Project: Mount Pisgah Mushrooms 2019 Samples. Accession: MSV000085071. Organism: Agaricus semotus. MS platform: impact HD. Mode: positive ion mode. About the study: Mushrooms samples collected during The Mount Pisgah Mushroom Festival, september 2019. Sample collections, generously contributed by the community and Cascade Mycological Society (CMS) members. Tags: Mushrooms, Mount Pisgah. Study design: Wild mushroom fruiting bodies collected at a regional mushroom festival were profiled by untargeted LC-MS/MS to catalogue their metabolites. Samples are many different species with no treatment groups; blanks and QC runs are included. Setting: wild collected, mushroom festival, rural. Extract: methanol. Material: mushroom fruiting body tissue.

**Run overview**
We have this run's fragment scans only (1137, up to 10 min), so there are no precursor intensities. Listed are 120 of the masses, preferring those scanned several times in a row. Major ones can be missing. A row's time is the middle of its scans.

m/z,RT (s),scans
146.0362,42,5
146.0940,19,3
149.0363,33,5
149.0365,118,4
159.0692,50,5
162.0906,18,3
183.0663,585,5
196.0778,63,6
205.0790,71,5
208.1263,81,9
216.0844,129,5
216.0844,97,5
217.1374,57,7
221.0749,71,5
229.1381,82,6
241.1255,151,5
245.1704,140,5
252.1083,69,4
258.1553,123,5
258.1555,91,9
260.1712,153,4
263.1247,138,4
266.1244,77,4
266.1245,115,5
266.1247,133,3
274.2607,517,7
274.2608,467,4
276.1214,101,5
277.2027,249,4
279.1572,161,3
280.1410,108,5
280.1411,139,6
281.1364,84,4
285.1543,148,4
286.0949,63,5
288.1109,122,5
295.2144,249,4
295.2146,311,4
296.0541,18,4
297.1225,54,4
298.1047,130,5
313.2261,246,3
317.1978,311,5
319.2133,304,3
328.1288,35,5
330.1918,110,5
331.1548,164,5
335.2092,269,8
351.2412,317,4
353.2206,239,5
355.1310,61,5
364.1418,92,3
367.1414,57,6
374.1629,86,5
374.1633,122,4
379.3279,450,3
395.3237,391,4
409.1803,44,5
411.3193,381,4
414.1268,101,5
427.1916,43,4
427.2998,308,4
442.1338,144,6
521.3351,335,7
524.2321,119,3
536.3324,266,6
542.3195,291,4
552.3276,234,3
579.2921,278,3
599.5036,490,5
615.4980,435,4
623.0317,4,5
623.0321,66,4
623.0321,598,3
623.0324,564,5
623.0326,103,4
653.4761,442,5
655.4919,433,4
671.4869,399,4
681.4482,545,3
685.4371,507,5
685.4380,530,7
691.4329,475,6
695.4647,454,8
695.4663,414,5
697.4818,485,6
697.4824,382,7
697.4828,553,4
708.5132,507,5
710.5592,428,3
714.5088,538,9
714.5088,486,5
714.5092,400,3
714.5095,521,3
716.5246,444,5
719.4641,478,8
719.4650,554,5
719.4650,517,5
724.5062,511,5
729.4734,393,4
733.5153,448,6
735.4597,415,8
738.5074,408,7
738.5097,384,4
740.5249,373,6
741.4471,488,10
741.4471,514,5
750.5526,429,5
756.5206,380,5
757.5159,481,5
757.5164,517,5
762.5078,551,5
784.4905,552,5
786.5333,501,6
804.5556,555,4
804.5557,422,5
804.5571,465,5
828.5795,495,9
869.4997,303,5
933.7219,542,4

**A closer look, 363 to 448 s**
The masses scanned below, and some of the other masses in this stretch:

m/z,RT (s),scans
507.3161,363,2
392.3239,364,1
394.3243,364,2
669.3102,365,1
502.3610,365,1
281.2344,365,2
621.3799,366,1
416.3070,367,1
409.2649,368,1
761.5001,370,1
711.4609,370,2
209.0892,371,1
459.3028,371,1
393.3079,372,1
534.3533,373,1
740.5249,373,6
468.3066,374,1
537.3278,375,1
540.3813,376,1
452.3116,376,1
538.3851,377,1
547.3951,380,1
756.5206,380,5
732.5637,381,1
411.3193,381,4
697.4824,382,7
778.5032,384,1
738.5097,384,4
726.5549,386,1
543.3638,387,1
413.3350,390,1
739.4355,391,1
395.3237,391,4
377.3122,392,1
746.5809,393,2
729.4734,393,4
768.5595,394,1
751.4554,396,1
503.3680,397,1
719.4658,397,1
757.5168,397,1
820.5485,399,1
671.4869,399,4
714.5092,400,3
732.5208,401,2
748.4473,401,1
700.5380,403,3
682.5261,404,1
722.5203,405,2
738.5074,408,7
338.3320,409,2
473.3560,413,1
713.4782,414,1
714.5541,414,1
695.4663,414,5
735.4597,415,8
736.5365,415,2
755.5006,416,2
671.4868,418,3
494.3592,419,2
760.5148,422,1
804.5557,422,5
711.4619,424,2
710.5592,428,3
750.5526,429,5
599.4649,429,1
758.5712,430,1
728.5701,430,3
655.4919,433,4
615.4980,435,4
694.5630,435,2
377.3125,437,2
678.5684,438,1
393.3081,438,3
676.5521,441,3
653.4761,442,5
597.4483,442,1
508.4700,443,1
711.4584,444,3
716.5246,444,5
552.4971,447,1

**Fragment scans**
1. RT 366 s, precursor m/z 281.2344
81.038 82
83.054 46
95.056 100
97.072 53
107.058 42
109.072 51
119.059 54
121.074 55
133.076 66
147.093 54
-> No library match. Formula: undetermined.

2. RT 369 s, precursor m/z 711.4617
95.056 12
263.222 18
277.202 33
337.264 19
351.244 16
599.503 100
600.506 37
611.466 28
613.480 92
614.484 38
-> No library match. Formula: undetermined.

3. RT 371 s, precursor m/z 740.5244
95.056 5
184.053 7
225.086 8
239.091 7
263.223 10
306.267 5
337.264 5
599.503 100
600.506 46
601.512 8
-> [M+H]+ of PE 36:4, C41H74NO8P (rule-based lipid annotation). Only the total of carbons and double bonds is known.
Annotated peaks:
- 239.091 C12H15O5+
- 263.223 C14H31O4+
- 599.503 C39H67O4+

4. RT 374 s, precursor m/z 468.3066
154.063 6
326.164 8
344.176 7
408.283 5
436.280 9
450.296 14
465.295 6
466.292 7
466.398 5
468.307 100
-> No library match. Formula: undetermined. Neutral losses: H2O to 450.296, CH4O to 436.280, C2H4O2 to 408.283.

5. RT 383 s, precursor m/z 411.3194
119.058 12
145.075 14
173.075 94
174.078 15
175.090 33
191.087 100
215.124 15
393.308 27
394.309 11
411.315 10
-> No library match. Formula: undetermined. Neutral losses: H2O to 393.308. Fragments with one fitting formula: 145.075 C9H9N2+.

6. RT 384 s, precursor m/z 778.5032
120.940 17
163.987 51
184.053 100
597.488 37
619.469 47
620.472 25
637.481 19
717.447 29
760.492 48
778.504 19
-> Ion formula probably C43H73NO9P+.
Annotated peaks:
- 717.447 C41H66O8P+ loss of C2H7NO
- 760.492 C43H71NO8P+ loss of H2O
- 778.504 precursor

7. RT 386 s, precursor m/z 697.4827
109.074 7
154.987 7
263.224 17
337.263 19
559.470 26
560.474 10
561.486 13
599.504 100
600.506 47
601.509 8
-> Probably PA 36:4, C39H69O8P, as [M+H]+.
Annotated peaks:
- 559.470 C36H63O4+
- 561.486 C36H65O4+
- 599.504 C39H67O4+ loss of H3PO4

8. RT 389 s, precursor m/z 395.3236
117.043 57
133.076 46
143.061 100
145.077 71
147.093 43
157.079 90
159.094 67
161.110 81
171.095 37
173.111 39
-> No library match. Formula: undetermined. Fragments with one fitting formula: 143.061 C9H7N2+, 133.076 C8H9N2+.

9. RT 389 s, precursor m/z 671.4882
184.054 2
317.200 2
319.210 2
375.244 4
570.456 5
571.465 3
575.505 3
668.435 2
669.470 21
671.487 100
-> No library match. Formula: undetermined.

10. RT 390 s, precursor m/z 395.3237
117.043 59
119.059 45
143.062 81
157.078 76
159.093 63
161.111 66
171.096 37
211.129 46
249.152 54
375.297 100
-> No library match. Formula: undetermined.

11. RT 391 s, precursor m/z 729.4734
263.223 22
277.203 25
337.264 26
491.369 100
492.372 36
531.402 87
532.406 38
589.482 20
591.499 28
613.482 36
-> Ion formula probably C39H70O10P+. Another ion of the same compound would help confirm this.
Annotated peaks:
- 531.402 C33H55O5+
- 589.482 C37H65O5+
- 591.499 C37H67O5+

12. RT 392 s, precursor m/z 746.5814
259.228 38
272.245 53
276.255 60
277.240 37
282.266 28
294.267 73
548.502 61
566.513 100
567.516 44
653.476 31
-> Tentatively the lipid HexCer 35:1;O4 (C41H79NO10, [M+H]+).
Annotated peaks:
- 259.228 C15H31O3+
- 277.240 C18H31NO+•
- 548.502 C35H66NO3+
- 566.513 C35H68NO4+

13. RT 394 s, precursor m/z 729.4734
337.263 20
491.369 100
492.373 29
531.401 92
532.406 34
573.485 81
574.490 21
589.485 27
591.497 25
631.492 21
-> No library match. Formula: undetermined. Neutral losses: H3PO4 to 631.492.

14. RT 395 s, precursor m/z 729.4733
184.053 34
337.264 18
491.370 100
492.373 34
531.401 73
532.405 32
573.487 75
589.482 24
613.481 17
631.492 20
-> Ion formula probably C39H70O10P+. Another ion of the same compound would help confirm this.
Annotated peaks:
- 573.487 C37H65O4+
- 589.482 C37H65O5+
- 631.492 C39H67O6+ loss of H3PO4

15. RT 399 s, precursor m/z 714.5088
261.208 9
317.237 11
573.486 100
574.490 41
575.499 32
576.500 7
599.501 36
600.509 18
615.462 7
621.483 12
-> phosphatidylethanolamine; PE 34:3; C39H72NO8P; [M+H]+. Only the total of carbons and double bonds is known.
Annotated peaks:
- 573.486 C37H65O4+
- 600.509 C35H71NO4P+
- 621.483 C34H70O7P+ loss of C5H3NO

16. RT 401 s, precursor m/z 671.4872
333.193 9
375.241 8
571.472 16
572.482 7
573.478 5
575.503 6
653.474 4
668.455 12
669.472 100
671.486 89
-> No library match. Formula: undetermined.

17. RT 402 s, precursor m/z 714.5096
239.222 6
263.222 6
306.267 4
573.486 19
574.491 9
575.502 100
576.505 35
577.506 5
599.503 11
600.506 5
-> Probably PE 34:3, C39H72NO8P, as [M+H]+.
Annotated peaks:
- 263.222 C14H31O4+
- 573.486 C37H65O4+
- 575.502 C37H67O4+

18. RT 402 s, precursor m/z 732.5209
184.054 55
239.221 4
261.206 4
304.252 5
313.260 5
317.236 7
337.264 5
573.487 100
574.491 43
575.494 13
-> Ion formula probably C39H75NO9P+. Another ion of the same compound would help confirm this.

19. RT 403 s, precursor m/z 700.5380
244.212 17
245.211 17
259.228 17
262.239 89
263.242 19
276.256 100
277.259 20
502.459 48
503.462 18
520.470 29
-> Ion formula probably C39H74NO9+.
Annotated peaks:
- 245.211 C14H29O3+
- 259.228 C18H29N+•
- 262.239 C14H32NO3+
- 520.470 C33H62NO3+

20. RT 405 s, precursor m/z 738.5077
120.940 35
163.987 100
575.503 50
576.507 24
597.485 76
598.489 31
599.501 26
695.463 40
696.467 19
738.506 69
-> Ion formula probably C41H73NO8P+. Another ion of the same compound would help confirm this.
Annotated peaks:
- 575.503 C37H67O4+
- 599.501 C39H67O4+
- 695.463 C39H68O8P+ loss of C2H5N
- 738.506 precursor

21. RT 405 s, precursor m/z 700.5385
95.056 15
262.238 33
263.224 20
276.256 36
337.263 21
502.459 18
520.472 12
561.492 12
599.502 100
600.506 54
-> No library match. Formula: undetermined. Neutral losses: C6H12O6 to 520.472.

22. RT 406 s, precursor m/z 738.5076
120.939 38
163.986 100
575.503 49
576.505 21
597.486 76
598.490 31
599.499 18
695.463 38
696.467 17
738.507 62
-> Probably PE 34:2, C39H74NO8P, as [M+Na]+. Another ion of the same compound would help confirm this.
Annotated peaks:
- 599.499 C37H68NaO4+
- 695.463 C37H69NaO8P+ loss of C2H5N
- 738.507 precursor

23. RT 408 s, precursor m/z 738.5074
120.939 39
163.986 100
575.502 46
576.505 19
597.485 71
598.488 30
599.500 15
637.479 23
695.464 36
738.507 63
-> Probably PE 34:2, C39H74NO8P, as [M+Na]+. Another ion of the same compound would help confirm this.
Annotated peaks:
- 597.485 C37H66NaO4+
- 599.500 C37H68NaO4+
- 695.464 C37H69NaO8P+ loss of C2H5N
- 738.507 precursor

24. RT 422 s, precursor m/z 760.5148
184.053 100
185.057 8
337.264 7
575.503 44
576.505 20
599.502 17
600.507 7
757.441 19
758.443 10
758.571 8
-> Fragments are those of a phosphatidylserine. Mass fits PS 34:2, C40H74NO10P, as [M+H]+. Only the total of carbons and double bonds is known.
Annotated peaks:
- 575.503 C37H67O4+
- 599.502 C39H67O4+

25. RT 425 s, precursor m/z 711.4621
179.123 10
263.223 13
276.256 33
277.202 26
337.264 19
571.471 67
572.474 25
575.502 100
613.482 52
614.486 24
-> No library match. Formula: undetermined. Neutral losses: H3PO4 to 613.482.

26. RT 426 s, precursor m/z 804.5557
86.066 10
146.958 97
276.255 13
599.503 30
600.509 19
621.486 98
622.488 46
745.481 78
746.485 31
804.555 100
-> Tentatively the lipid PC 36:4 (C44H80NO8P, [M+Na]+). A better scan would help confirm this.
Annotated peaks:
- 745.481 C41H71NaO8P+ loss of C3H9N
- 804.555 precursor

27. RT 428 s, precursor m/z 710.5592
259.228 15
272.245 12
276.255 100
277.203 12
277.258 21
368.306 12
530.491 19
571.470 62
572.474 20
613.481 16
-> Ion formula probably C41H76NO8+. A better scan would help confirm this.

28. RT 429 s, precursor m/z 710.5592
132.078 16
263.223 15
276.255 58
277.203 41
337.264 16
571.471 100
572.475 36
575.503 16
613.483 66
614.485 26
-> Ion formula probably C41H76NO8+. A better scan would help confirm this.

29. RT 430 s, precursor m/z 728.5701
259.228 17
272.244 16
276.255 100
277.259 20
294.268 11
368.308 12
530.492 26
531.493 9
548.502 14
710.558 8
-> Ion formula probably C41H78NO9+. A better scan would help confirm this.

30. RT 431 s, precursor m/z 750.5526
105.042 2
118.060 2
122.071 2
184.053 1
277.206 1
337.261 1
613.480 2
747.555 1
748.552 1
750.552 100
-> Ion formula probably C41H77NNaO9+. A better scan would help confirm this.
Annotated peaks:
- 337.261 C20H35NO3+•
- 750.552 precursor

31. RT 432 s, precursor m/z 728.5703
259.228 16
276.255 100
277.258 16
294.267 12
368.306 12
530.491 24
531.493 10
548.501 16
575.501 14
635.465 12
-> Ion formula probably C41H78NO9+. A better scan would help confirm this.

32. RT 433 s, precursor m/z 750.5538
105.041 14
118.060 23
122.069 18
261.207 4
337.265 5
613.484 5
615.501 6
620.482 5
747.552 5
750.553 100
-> Ion formula probably C41H77NNaO9+. A better scan would help confirm this.
Annotated peaks:
- 261.207 C14H29O4+
- 613.484 C39H65O5+
- 615.501 C39H67O5+
- 750.553 precursor

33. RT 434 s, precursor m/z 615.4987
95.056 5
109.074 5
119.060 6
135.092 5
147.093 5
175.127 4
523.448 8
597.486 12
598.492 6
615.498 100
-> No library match. Formula: undetermined. Neutral losses: H2O to 597.486. Fragments with one fitting formula: 119.060 C7H7N2+.

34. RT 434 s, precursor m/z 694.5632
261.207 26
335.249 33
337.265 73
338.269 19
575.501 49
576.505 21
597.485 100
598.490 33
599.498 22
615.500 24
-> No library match. Formula: undetermined.

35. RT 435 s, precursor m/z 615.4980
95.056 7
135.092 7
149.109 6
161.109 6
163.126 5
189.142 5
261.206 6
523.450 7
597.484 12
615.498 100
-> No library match. Formula: undetermined. Neutral losses: H2O to 597.484. Fragments with one fitting formula: 135.092 C8H11N2+.

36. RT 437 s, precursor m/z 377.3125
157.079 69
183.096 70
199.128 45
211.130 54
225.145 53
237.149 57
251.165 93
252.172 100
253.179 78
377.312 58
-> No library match. Formula: undetermined.

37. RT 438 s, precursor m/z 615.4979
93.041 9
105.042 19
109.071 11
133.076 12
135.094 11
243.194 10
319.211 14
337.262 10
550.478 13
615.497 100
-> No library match. Formula: undetermined. Fragments with one fitting formula: 133.076 C8H9N2+.

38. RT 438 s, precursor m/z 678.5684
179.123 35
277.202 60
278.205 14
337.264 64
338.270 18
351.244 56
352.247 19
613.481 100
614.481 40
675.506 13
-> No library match. Formula: undetermined.

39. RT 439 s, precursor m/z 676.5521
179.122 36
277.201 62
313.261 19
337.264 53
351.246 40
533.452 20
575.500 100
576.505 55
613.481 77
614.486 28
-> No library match. Formula: undetermined.

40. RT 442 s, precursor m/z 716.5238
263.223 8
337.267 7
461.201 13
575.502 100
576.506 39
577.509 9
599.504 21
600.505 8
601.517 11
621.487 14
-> Fragments are those of a phosphatidylethanolamine. Mass fits PE 34:2, C39H74NO8P, as [M+H]+.
Annotated peaks:
- 263.223 C14H31O4+
- 575.502 C37H67O4+
- 621.487 C34H70O7P+ loss of C5H5NO

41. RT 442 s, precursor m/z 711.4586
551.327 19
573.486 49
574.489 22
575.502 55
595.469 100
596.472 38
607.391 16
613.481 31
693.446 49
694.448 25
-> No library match. Formula: undetermined. Neutral losses: H2O to 693.446, H3PO4 to 613.481.

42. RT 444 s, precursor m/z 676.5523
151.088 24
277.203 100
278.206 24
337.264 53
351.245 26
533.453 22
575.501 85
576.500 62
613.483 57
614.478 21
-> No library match. Formula: undetermined.

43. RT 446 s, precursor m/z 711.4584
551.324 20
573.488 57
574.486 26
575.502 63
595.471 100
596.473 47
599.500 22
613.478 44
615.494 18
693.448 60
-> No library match. Formula: undetermined. Neutral losses: H2O to 693.448, H3PO4 to 613.478.

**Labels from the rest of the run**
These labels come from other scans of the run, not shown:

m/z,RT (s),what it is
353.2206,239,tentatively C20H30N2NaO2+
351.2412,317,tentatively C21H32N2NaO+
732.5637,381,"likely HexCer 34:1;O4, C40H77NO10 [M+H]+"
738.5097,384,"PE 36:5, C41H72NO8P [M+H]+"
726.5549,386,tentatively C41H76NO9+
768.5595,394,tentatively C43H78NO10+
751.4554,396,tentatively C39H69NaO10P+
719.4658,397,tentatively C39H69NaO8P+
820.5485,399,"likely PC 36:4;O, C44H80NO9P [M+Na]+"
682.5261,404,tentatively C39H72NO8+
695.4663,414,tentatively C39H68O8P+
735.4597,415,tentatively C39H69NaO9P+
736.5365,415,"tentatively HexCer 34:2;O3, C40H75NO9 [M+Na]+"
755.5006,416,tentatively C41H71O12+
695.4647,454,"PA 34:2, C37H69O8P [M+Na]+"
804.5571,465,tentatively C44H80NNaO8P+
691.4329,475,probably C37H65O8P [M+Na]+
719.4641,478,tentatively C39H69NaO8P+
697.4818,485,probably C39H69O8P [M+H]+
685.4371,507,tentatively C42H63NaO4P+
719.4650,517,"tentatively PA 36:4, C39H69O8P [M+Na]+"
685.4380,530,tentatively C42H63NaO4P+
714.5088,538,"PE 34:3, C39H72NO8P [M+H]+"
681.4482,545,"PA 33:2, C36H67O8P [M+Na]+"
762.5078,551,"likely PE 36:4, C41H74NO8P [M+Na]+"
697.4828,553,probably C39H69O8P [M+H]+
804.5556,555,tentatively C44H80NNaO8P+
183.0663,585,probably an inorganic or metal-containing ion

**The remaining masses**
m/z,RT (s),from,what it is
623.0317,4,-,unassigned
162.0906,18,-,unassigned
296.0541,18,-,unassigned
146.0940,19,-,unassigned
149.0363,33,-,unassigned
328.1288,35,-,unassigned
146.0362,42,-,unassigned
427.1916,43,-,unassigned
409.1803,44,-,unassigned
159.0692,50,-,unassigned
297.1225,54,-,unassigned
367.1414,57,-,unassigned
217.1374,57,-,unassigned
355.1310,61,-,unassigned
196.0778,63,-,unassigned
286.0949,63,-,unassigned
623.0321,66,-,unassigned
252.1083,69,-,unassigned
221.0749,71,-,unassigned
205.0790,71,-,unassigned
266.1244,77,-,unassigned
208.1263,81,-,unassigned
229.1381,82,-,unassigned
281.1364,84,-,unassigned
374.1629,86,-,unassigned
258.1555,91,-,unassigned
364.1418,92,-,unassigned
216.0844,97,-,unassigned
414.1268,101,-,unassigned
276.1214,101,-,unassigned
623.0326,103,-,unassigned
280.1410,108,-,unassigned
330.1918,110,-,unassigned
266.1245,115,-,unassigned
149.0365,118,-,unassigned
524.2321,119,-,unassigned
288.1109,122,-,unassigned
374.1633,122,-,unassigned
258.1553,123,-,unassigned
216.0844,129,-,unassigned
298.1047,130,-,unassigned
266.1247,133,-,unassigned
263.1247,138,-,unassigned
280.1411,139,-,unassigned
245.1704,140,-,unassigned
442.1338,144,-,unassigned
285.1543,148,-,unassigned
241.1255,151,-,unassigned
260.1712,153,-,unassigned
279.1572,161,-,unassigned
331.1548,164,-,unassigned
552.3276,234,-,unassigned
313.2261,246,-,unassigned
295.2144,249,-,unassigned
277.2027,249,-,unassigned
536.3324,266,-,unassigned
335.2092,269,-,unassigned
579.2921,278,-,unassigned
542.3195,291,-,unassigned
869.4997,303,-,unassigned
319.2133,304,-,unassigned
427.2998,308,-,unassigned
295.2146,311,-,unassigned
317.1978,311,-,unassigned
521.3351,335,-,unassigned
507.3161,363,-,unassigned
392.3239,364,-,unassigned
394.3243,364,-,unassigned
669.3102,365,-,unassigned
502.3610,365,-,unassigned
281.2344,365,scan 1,unassigned
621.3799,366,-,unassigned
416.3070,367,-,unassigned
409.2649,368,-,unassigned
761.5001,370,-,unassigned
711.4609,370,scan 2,unassigned
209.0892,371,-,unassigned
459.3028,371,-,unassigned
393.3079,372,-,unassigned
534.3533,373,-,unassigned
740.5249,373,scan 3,"PE 36:4, C41H74NO8P [M+H]+"
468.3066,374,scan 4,unassigned
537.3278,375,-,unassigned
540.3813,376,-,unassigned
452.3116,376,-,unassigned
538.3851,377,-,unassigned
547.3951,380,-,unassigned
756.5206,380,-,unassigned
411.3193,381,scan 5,unassigned
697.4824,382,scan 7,"likely PA 36:4, C39H69O8P [M+H]+"
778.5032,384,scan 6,tentatively C43H73NO9P+
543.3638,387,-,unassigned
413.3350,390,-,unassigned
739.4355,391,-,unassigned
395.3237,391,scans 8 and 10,unassigned
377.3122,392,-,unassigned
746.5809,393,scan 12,"tentatively HexCer 35:1;O4, C41H79NO10 [M+H]+"
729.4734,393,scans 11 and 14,tentatively C39H70O10P+
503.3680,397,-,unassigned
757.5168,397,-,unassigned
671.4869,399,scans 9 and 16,unassigned
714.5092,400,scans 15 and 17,"PE 34:3, C39H72NO8P [M+H]+"
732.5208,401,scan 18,tentatively C39H75NO9P+
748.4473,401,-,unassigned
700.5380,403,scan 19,tentatively C39H74NO9+
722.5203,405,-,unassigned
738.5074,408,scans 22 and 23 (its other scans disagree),"likely PE 34:2, C39H74NO8P [M+Na]+"
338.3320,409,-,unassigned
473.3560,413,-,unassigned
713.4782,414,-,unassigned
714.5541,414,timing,probably [M+H]+ of the molecule that gives 736.5365 (tentatively HexCer 34:2;O3)
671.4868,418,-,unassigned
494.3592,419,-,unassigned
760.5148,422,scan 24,"PS 34:2, C40H74NO10P [M+H]+"
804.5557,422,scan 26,"tentatively PC 36:4, C44H80NO8P [M+Na]+"
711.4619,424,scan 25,unassigned
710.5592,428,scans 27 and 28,tentatively C41H76NO8+
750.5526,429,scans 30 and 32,tentatively C41H77NNaO9+
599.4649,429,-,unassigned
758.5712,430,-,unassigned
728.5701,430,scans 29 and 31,tentatively C41H78NO9+
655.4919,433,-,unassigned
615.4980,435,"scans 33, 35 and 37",unassigned
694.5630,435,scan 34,unassigned
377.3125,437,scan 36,unassigned
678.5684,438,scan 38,unassigned
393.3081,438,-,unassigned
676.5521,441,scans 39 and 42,unassigned
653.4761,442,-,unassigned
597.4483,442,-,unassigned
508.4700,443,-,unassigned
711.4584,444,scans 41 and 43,unassigned
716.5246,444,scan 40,"PE 34:2, C39H74NO8P [M+H]+"
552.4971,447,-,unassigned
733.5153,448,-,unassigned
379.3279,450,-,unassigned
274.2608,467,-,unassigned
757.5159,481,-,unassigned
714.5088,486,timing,probably [M+NH4]+ of the molecule that gives 697.4818 (C39H69O8P)
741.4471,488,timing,probably [M+2Na-H]+ of the molecule that gives 697.4818 (C39H69O8P)
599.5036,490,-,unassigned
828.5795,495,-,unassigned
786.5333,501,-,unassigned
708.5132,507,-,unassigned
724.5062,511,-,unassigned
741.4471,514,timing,probably [M+2Na-H]+ of the molecule that gives 719.4650 (tentatively PA 36:4)
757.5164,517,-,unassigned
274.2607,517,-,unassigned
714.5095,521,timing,probably [M+NH4]+ of the molecule that gives 719.4650 (tentatively PA 36:4)
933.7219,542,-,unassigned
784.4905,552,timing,probably [M+2Na-H]+ of the molecule that gives 762.5078 (likely PE 36:4)
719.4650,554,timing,probably [M+Na]+ of the molecule that gives 697.4828 (C39H69O8P)
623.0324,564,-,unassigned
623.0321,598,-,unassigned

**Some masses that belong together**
- At 415 s, 2 masses probably come from one molecule, tentatively HexCer 34:2;O3 (C40H75NO9): 736.5365 [M+Na]+ and 714.5541 [M+H]+.
- At 485 s, 3 masses probably come from one molecule, C39H69O8P: 697.4818 [M+H]+, 714.5088 [M+NH4]+ and 741.4471 [M+2Na-H]+.
- At 517 s, 3 masses probably come from one molecule, tentatively PA 36:4 (C39H69O8P): 719.4650 [M+Na]+, 714.5095 [M+NH4]+ and 741.4471 [M+2Na-H]+.
- At 551 s, 2 masses probably come from one molecule, likely PE 36:4 (C41H74NO8P): 762.5078 [M+Na]+ and 784.4905 [M+2Na-H]+.
- At 553 s, 2 masses probably come from one molecule, C39H69O8P: 697.4828 [M+H]+ and 719.4650 [M+Na]+.